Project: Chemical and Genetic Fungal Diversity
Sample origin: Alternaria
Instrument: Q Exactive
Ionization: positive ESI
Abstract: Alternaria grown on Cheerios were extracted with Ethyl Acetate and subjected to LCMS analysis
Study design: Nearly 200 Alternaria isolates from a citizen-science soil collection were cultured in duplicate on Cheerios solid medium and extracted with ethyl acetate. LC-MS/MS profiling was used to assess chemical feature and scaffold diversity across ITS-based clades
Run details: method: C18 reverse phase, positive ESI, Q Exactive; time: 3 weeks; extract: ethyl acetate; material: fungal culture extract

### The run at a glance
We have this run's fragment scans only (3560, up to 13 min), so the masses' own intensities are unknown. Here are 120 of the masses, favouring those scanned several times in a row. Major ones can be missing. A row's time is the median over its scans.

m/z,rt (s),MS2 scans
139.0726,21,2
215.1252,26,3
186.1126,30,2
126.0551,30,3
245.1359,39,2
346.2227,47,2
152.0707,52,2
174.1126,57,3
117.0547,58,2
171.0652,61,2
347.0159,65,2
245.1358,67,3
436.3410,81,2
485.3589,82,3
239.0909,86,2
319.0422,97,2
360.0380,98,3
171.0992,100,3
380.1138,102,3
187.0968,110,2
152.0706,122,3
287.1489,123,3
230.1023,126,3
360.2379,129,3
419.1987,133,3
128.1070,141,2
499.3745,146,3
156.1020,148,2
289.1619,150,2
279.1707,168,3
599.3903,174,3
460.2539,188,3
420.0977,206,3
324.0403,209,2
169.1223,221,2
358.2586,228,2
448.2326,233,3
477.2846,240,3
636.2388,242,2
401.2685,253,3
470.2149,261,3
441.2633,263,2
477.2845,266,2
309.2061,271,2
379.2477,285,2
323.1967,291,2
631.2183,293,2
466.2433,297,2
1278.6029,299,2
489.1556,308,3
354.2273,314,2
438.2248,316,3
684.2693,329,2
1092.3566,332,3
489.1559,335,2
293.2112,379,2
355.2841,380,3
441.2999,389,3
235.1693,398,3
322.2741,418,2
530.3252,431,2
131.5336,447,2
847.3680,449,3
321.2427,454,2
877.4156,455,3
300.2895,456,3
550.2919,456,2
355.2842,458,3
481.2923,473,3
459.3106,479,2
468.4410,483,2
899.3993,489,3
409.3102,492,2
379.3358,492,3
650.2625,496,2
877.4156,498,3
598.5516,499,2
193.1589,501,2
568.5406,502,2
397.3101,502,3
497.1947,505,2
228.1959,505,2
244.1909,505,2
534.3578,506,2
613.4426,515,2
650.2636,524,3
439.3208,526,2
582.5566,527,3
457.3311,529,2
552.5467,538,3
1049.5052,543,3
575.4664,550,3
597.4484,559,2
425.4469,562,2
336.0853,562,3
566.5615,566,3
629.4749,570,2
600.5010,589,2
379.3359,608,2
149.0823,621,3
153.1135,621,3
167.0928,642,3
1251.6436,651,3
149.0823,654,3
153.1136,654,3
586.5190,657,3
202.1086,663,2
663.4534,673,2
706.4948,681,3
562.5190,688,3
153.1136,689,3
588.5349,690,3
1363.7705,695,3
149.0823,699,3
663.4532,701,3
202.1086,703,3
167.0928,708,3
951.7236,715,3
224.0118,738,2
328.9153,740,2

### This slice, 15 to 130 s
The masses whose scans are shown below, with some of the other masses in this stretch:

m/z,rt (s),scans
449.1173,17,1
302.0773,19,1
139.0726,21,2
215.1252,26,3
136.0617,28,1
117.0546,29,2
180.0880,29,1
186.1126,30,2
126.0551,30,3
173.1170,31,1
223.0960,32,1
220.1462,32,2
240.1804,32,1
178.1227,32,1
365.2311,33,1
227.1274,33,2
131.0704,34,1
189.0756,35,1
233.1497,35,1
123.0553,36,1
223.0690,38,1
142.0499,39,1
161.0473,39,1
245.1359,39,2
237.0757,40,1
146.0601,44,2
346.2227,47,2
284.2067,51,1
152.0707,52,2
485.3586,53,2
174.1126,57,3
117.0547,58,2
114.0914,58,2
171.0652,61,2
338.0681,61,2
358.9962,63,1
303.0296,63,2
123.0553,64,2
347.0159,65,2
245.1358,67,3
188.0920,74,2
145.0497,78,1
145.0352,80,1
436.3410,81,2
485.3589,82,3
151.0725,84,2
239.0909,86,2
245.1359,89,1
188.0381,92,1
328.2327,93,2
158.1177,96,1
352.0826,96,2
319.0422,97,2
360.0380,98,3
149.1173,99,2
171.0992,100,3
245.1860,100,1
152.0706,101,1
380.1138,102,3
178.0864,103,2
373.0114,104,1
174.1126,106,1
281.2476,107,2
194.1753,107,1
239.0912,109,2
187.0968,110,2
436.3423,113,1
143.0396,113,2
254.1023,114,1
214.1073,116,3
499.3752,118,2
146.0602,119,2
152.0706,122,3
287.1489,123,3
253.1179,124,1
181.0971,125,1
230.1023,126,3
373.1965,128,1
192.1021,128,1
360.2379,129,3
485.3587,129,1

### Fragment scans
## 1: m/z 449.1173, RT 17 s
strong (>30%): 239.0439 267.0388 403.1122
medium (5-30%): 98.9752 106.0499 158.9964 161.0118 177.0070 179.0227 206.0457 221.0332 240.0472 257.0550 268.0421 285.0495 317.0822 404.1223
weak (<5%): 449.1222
Losses from the precursor: CH2O2 to 403.1122. Fragments with one fitting formula: 106.0499 C3H8NO3+. No formula scored well. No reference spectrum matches.

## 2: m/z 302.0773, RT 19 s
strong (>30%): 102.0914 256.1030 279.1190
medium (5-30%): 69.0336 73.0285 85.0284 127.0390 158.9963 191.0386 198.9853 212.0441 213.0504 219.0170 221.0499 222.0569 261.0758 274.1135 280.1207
Fragments with one fitting formula: 127.0390 C6H7O3+, 102.0914 C5H12NO+, 85.0284 C4H5O2+, 73.0285 C3H5O2+, 69.0336 C4H5O+. No formula scored well. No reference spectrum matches.

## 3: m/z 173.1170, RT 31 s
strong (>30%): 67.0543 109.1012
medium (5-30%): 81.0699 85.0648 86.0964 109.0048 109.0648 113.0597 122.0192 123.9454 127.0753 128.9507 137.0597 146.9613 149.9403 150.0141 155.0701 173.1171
Losses from the precursor: C2H6O to 127.0753, CH2O2 + H2O to 109.1012. Fragments with one fitting formula: 127.0753 C7H11O2+, 113.0597 C6H9O2+, 109.1012 C8H13+, 85.0648 C5H9O+, 81.0699 C6H9+, 67.0543 C5H7+. No formula scored well. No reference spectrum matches.

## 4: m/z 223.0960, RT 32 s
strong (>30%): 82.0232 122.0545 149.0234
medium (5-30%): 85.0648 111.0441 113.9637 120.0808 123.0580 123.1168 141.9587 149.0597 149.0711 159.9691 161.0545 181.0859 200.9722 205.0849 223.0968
Losses from the precursor: H2O to 205.0849, C2H2O to 181.0859. Fragments with one fitting formula: 123.1168 C9H15+, 120.0808 C8H10N+, 111.0441 C6H7O2+, 85.0648 C5H9O+. No formula scored well. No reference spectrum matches.

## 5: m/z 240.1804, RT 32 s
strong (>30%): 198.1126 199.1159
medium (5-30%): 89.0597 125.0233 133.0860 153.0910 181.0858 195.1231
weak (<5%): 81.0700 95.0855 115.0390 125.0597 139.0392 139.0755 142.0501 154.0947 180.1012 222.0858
Tentative composition C10H26NO5+. This scan alone may not settle the call. Much of the strong signal is not assigned to this ion.

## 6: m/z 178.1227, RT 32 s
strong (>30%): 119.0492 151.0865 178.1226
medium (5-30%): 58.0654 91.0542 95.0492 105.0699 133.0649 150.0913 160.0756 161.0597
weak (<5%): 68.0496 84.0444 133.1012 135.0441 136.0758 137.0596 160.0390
Ion formula C11H16NO+; adduct and structure open. (p = 0.96).
Peaks:
- 58.0654: C3H8N+
- 68.0496: C4H6N+
- 84.0444: C4H6NO+
- 91.0542: C7H7+
- 95.0492: C6H7O+
- 105.0699: C8H9+
- 119.0492: C8H7O+
- 133.0649: C9H9O+
- 133.1012: C10H13+
- 136.0758: C8H10NO+
- 150.0913: C9H12NO+
- 178.1226: C11H16NO+ (precursor)
Structure candidates for C11H16NO [M]+, most likely first:
- (2-formylphenyl)methyl-trimethylazanium, C[N+](C)(C)Cc1ccccc1C=O, p=25%
- trimethyl(phenacyl)azanium, C[N+](C)(C)CC(=O)c1ccccc1, p=4%
- (3-formylphenyl)methyl-trimethylazanium, C[N+](C)(C)Cc1cccc(C=O)c1, p=3%
- something else, p=68%

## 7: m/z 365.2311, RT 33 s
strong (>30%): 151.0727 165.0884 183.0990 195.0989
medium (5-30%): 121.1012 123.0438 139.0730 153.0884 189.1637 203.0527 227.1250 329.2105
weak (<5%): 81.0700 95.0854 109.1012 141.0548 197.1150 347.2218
Fragments with one fitting formula: 123.0438 C7H7O2+. No formula scored well. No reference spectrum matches.

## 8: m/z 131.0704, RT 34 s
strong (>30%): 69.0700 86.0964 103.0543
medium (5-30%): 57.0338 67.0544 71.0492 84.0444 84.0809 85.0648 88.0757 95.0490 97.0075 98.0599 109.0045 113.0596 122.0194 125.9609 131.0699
Losses from the precursor: H2O to 113.0596, CH2O2 to 85.0648, C2H4O2 to 71.0492. Fragments with one fitting formula: 113.0596 C6H9O2+, 85.0648 C5H9O+, 84.0444 C4H6NO+, 71.0492 C4H7O+, 69.0700 C5H9+, 67.0544 C5H7+, 57.0338 C3H5O+. No formula scored well. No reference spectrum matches.

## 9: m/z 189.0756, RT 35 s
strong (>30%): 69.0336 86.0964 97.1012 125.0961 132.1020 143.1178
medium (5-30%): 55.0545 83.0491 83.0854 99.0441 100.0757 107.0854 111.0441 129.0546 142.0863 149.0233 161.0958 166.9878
Losses from the precursor: C2H4O2 to 129.0546. Fragments with one fitting formula: 129.0546 C6H9O3+, 111.0441 C6H7O2+, 99.0441 C5H7O2+, 83.0854 C6H11+, 83.0491 C5H7O+, 69.0336 C4H5O+, 55.0545 C4H7+. No formula scored well. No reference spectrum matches.

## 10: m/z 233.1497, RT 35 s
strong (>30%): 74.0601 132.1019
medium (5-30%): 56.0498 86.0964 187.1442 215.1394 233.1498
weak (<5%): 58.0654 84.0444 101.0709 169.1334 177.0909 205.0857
C10H21N2O4+; most likely C10H20N2O4 as [M+H]+. No structure assigned. (p = 0.99).
Peaks:
- 56.0498: C3H6N+
- 74.0601: C3H8NO+
- 86.0964: C5H12N+
- 132.1019: C6H14NO2+
- 187.1442: C9H19N2O2+
- 215.1394: C10H19N2O3+
- 233.1498: C10H21N2O4+ (precursor)

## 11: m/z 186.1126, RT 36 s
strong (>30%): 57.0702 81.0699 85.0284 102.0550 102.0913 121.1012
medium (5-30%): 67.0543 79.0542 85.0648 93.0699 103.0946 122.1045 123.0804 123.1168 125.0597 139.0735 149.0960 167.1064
C9H16NO3+; most likely C9H15NO3 as [M+H]+. No structure assigned. (p = 0.83).
Peaks:
- 57.0702: C4H9+
- 67.0543: C5H7+
- 79.0542: C6H7+
- 81.0699: C6H9+
- 85.0284: C4H5O2+
- 85.0648: C5H9O+
- 93.0699: C7H9+
- 102.0550: C4H8NO2+
- 102.0913: C5H12NO+
- 123.0804: C8H11O+
- 125.0597: C7H9O2+
Structure candidates for C9H15NO3 [M+H]+, most likely first:
- CC(=O)CC(=O)NC(=O)CC(C)C (in silico), p=7%
- 2-methyl-N-(3-oxobutanoyl)butanamide, CCC(C)C(=O)NC(=O)CC(C)=O, p=6%
- N-(3-oxobutanoyl)pentanamide, CCCCC(=O)NC(=O)CC(C)=O, p=4%
- something else, p=83%

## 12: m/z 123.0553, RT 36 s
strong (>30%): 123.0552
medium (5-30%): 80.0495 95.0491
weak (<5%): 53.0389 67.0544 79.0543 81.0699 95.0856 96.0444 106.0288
Ion formula C6H7N2O+; adduct and structure open. (p = 1.00).
Peaks:
- 53.0389: C4H5+
- 67.0544: C5H7+
- 80.0495: C5H6N+
- 96.0444: C5H6NO+
- 106.0288: C6H4NO+
- 123.0552: C6H7N2O+ (precursor)

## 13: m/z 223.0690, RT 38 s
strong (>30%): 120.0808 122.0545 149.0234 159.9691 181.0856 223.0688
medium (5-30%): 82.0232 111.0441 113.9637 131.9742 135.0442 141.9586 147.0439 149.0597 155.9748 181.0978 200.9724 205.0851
Ion formula C8H12N2NaO4+; adduct and structure open. Another ion of the same compound would help confirm this.

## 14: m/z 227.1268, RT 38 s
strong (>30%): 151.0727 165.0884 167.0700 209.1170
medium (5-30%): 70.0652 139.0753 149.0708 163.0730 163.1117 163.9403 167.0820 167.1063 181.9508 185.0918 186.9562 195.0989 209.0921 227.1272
Losses from the precursor: H2O to 209.1170, C2H4O2 to 167.1063. Fragments with one fitting formula: 167.0820 C8H11N2O2+, 163.1117 C11H15O+, 70.0652 C4H8N+. No formula scored well. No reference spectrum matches.

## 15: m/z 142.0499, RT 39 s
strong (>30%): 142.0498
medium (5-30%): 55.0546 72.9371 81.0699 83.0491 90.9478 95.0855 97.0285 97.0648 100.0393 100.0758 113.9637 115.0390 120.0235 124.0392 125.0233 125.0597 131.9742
Ion formula C6H8NO3+; adduct and structure open. This scan alone may not settle the call.

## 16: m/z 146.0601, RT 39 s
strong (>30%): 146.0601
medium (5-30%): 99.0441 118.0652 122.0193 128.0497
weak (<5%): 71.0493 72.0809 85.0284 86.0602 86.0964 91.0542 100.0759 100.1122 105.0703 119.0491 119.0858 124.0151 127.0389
Ion formula C9H8NO+; adduct and structure open.

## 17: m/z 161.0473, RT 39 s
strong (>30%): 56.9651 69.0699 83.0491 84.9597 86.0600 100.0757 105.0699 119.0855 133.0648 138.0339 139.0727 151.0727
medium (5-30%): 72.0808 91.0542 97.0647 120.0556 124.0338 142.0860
Fragments with one fitting formula: 100.0757 C5H10NO+, 97.0647 C6H9O+, 91.0542 C7H7+, 86.0600 C4H8NO+, 83.0491 C5H7O+, 72.0808 C4H10N+, 69.0699 C5H9+. No formula scored well. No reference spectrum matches.

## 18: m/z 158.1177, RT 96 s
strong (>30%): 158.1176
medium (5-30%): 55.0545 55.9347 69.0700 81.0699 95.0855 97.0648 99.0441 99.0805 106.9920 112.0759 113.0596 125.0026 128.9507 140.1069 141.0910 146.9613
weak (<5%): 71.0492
Ion formula C8H16NO2+; adduct and structure open. (p = 0.98).
Peaks:
- 55.0545: C4H7+
- 69.0700: C5H9+
- 71.0492: C4H7O+
- 81.0699: C6H9+
- 95.0855: C7H11+
- 97.0648: C6H9O+
- 99.0441: C5H7O2+
- 99.0805: C6H11O+
- 113.0596: C6H9O2+
- 141.0910: C8H13O2+
- 158.1176: C8H16NO2+ (precursor)

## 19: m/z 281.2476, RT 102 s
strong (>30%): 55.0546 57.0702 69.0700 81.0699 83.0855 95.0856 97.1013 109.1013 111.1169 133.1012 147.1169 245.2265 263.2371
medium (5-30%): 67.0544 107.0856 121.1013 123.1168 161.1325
Ion formula C18H33O2+; adduct and structure open. (p = 1.00).
Peaks:
- 55.0546: C4H7+
- 57.0702: C4H9+
- 67.0544: C5H7+
- 69.0700: C5H9+
- 81.0699: C6H9+
- 83.0855: C6H11+
- 95.0856: C7H11+
- 97.1013: C7H13+
- 107.0856: C8H11+
- 109.1013: C8H13+
- 111.1169: C8H15+
- 123.1168: C9H15+
- 133.1012: C10H13+
- 147.1169: C11H15+
- 245.2265: C18H29+
- 263.2371: C18H31O+

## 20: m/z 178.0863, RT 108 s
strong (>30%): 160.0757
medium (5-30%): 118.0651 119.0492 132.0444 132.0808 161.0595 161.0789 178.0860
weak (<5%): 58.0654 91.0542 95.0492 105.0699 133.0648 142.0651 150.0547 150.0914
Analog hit: N-Methylanthranilic Acid | CNc1ccccc1C(=O)O | [M+H]+ | delta +26.0157 | +C2H2. (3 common, 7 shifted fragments) So [M+H]+ of C10H11NO2. The formula is firmer than the structure.
Peaks:
- 91.0542: C7H7+
- 95.0492: C6H7O+
- 105.0699: C8H9+
- 132.0444: C8H6NO+
- 132.0808: C9H10N+
- 133.0648: C9H9O+
- 142.0651: C10H8N+
- 160.0757: C10H10NO+
- 178.0860: C10H12NO2+ (precursor)

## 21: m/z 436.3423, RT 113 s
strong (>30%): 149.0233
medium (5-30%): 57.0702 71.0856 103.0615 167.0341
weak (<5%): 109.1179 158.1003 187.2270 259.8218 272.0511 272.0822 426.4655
C26H46NO4+; most likely C26H42O4 as [M+NH4]+. No structure assigned. (p = 0.90). Likely class: Benzene and substituted derivatives.
Peaks:
- 57.0702: C4H9+
- 71.0856: C5H11+
- 149.0233: C8H5O3+
- 167.0341: C8H7O4+
Structure candidates for C26H42O4 [M+NH4]+, most likely first:
- Dinonyl phthalate, CCCCCCCCCOC(=O)c1ccccc1C(=O)OCCCCCCCCC, p=11%
- Octyl decyl phthalate, CCCCCCCCCCOC(=O)c1ccccc1C(=O)OCCCCCCCC, p=5%
- 1-O-heptyl 2-O-undecyl benzene-1,2-dicarboxylate, CCCCCCCCCCCOC(=O)c1ccccc1C(=O)OCCCCCCC, p=4%
- bis(2-ethylheptyl) benzene-1,2-dicarboxylate, CCCCCC(CC)COC(=O)c1ccccc1C(=O)OCC(CC)CCCCC, p=3%
- something else, p=77%

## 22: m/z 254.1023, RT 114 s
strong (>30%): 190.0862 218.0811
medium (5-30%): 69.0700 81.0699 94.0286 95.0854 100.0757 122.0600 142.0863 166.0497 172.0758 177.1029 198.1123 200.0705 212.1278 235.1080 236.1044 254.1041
Ion formula C12H16NO5+; adduct and structure open. (p = 1.00).
Peaks:
- 69.0700: C5H9+
- 81.0699: C6H9+
- 94.0286: C5H4NO+
- 95.0854: C7H11+
- 100.0757: C5H10NO+
- 122.0600: C7H8NO+
- 142.0863: C7H12NO2+
- 166.0497: C8H8NO3+
- 172.0758: C11H10NO+
- 190.0862: C11H12NO2+
- 198.1123: C10H16NO3+
- 200.0705: C12H10NO2+
- 218.0811: C12H12NO3+
- 254.1041: C12H16NO5+ (precursor)
Structure candidates for C12H15NO5 [M+H]+, most likely first:
- O=Cc1ccc2n1CC1(CC(O)C(O)CO1)OC2, p=12%
- something else, p=88%

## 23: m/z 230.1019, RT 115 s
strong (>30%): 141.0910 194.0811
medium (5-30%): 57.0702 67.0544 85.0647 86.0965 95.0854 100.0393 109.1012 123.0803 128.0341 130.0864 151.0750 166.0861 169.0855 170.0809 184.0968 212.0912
C10H16NO5+; most likely C10H15NO5 as [M+H]+. No structure assigned. (p = 0.81).
Peaks:
- 57.0702: C4H9+
- 67.0544: C5H7+
- 85.0647: C5H9O+
- 86.0965: C5H12N+
- 95.0854: C7H11+
- 100.0393: C4H6NO2+
- 109.1012: C8H13+
- 123.0803: C8H11O+
- 128.0341: C5H6NO3+
- 130.0864: C6H12NO2+
- 141.0910: C8H13O2+
- 151.0750: C9H11O2+
- 166.0861: C9H12NO2+
- 169.0855: C9H13O3+
- 170.0809: C8H12NO3+
- 184.0968: C9H14NO3+
- 194.0811: C10H12NO3+
- 212.0912: C10H14NO4+

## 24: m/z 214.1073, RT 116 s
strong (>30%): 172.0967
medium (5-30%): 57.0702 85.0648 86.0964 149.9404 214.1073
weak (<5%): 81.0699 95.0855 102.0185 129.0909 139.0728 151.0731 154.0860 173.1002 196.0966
C10H16NO4+; most likely C10H15NO4 as [M+H]+. No structure assigned. (p = 0.79).
Peaks:
- 57.0702: C4H9+
- 85.0648: C5H9O+
- 86.0964: C5H12N+
- 172.0967: C8H14NO3+
- 214.1073: C10H16NO4+ (precursor)

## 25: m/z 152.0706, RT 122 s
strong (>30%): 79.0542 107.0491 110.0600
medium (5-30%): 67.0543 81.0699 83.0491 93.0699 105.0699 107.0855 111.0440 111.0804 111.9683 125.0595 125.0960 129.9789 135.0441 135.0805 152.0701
Ion formula C8H10NO2+; adduct and structure open. (p = 1.00).
Peaks:
- 67.0543: C5H7+
- 79.0542: C6H7+
- 81.0699: C6H9+
- 83.0491: C5H7O+
- 93.0699: C7H9+
- 107.0491: C7H7O+
- 110.0600: C6H8NO+
- 111.0440: C6H7O2+
- 125.0595: C7H9O2+
- 135.0441: C8H7O2+
- 152.0701: C8H10NO2+ (precursor)

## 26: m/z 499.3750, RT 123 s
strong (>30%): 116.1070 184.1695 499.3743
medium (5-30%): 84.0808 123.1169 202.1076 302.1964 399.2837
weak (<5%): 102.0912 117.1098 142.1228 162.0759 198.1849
C27H51N2O6+; most likely C27H50N2O6 as [M+H]+. No structure assigned. (p = 0.93).
Peaks:
- 84.0808: C5H10N+
- 102.0912: C5H12NO+
- 116.1070: C6H14NO+
- 123.1169: C9H15+
- 142.1228: C8H16NO+
- 184.1695: C11H22NO+
- 198.1849: C12H24NO+
- 202.1076: C9H16NO4+
- 302.1964: C15H28NO5+
- 499.3743: C27H51N2O6+ (precursor)

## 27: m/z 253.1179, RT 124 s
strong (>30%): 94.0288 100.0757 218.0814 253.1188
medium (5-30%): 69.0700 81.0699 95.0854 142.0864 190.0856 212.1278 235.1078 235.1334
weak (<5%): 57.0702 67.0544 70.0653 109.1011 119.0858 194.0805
The ion is best explained as C12H17N2O4+.
Peaks:
- 57.0702: C4H9+
- 67.0544: C5H7+
- 69.0700: C5H9+
- 70.0653: C4H8N+
- 81.0699: C6H9+
- 94.0288: C5H4NO+
- 95.0854: C7H11+
- 100.0757: C5H10NO+
- 109.1011: C8H13+
- 119.0858: C9H11+
- 142.0864: C7H12NO2+
- 190.0856: C11H12NO2+
- 194.0805: C10H12NO3+
- 218.0814: C12H12NO3+
- 235.1078: C12H15N2O3+
- 253.1188: C12H17N2O4+ (precursor)

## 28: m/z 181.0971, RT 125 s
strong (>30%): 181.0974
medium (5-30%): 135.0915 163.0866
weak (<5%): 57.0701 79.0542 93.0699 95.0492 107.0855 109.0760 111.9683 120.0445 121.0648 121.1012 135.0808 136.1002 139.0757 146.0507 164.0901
Ion formula C9H13N2O2+; adduct and structure open. (p = 0.99).
Peaks:
- 57.0701: C4H9+
- 79.0542: C6H7+
- 93.0699: C7H9+
- 95.0492: C6H7O+
- 107.0855: C8H11+
- 109.0760: C6H9N2+
- 120.0445: C7H6NO+
- 121.0648: C8H9O+
- 135.0915: C8H11N2+
- 136.1002: C8H12N2+•
- 139.0757: C8H11O2+
- 163.0866: C9H11N2O+
- 181.0974: C9H13N2O2+ (precursor)

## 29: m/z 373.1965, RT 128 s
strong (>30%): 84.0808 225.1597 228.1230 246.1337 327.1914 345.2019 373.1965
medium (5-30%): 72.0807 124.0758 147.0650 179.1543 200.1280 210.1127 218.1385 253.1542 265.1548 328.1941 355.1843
Ion formula C17H29N2O7+; adduct and structure open. (p = 0.99).
Peaks:
- 72.0807: C4H10N+
- 84.0808: C5H10N+
- 124.0758: C7H10NO+
- 147.0650: C6H11O4+
- 179.1543: C11H19N2+
- 200.1280: C10H18NO3+
- 210.1127: C11H16NO3+
- 218.1385: C10H20NO4+
- 225.1597: C12H21N2O2+
- 228.1230: C11H18NO4+
- 246.1337: C11H20NO5+
- 253.1542: C13H21N2O3+
- 265.1548: C14H21N2O3+
- 327.1914: C16H27N2O5+
- 345.2019: C16H29N2O6+
- 373.1965: C17H29N2O7+ (precursor)

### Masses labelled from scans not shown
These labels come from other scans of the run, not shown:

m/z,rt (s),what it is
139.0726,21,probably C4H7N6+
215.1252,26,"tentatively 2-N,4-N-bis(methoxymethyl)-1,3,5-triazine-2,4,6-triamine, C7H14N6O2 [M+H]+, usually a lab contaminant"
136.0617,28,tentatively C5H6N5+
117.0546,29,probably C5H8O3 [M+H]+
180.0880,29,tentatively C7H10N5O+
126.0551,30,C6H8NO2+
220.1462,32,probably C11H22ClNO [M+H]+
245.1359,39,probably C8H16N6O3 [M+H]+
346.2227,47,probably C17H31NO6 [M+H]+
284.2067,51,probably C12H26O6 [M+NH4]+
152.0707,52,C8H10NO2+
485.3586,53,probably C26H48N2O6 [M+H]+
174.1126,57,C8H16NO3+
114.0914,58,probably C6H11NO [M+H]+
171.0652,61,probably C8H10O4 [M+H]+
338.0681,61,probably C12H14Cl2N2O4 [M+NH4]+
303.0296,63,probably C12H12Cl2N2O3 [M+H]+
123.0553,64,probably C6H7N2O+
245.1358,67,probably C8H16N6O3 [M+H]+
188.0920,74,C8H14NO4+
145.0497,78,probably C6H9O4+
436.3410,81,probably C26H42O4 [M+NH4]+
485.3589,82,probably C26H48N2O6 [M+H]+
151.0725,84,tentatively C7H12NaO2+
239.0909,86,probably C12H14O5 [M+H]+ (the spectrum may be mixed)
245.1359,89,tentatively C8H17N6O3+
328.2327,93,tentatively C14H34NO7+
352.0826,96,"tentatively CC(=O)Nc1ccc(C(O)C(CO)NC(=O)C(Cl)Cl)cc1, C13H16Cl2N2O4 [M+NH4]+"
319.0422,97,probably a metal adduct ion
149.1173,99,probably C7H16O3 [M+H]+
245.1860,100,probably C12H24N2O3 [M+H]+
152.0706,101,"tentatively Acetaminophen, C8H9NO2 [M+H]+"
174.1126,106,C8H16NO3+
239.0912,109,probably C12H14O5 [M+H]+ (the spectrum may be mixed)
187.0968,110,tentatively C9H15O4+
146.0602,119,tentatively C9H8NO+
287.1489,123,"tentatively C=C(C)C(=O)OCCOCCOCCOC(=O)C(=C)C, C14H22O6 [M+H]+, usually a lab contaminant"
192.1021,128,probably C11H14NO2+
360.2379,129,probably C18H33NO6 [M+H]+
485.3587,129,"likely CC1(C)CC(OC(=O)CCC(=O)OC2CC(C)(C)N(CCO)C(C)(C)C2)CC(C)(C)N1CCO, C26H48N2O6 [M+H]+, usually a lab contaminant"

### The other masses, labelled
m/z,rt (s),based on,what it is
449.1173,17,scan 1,unlabelled
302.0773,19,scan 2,unlabelled
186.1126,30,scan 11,probably C9H15NO3 [M+H]+
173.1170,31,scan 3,unlabelled
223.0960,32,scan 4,unlabelled
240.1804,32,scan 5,tentatively C10H26NO5+ (the spectrum may be mixed)
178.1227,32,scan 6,C11H16NO+
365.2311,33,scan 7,unlabelled
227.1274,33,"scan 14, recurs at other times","unlabelled (perhaps background, or a peak's tail)"
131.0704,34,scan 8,unlabelled
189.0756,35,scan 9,unlabelled
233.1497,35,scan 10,probably C10H20N2O4 [M+H]+
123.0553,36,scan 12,C6H7N2O+
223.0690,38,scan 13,probably C8H12N2NaO4+
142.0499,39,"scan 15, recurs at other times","probably C6H8NO3+ (perhaps background, or a peak's tail)"
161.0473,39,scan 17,unlabelled
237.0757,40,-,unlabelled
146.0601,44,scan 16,probably C9H8NO+
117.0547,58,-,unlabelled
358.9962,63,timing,probably [M+K]+ of the molecule that gives 338.0681 (C12H14Cl2N2O4)
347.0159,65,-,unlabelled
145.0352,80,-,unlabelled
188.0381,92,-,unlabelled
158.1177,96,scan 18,C8H16NO2+
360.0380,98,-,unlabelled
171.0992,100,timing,probably [M+Na]+ of the molecule that gives 149.1173 (C7H16O3)
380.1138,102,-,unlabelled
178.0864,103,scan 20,probably C10H11NO2 [M+H]+
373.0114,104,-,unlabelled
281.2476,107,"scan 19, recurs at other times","C18H33O2+ (perhaps background, or a peak's tail)"
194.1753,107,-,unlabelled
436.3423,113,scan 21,probably C26H42O4 [M+NH4]+
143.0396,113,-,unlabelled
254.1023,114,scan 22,C12H16NO5+
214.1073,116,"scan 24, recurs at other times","probably C10H15NO4 [M+H]+ (perhaps background, or a peak's tail)"
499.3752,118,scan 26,probably C27H50N2O6 [M+H]+
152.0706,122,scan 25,C8H10NO2+
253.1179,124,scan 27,C12H17N2O4+
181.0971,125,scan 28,C9H13N2O2+
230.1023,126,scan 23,probably C10H15NO5 [M+H]+
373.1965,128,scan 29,C17H29N2O7+

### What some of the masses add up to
- At 61 s, 2 masses probably come from one molecule, C12H14Cl2N2O4: 338.0681 [M+NH4]+ and 358.9962 [M+K]+.
- At 99 s, 2 masses probably come from one molecule, C7H16O3: 149.1173 [M+H]+ and 171.0992 [M+Na]+.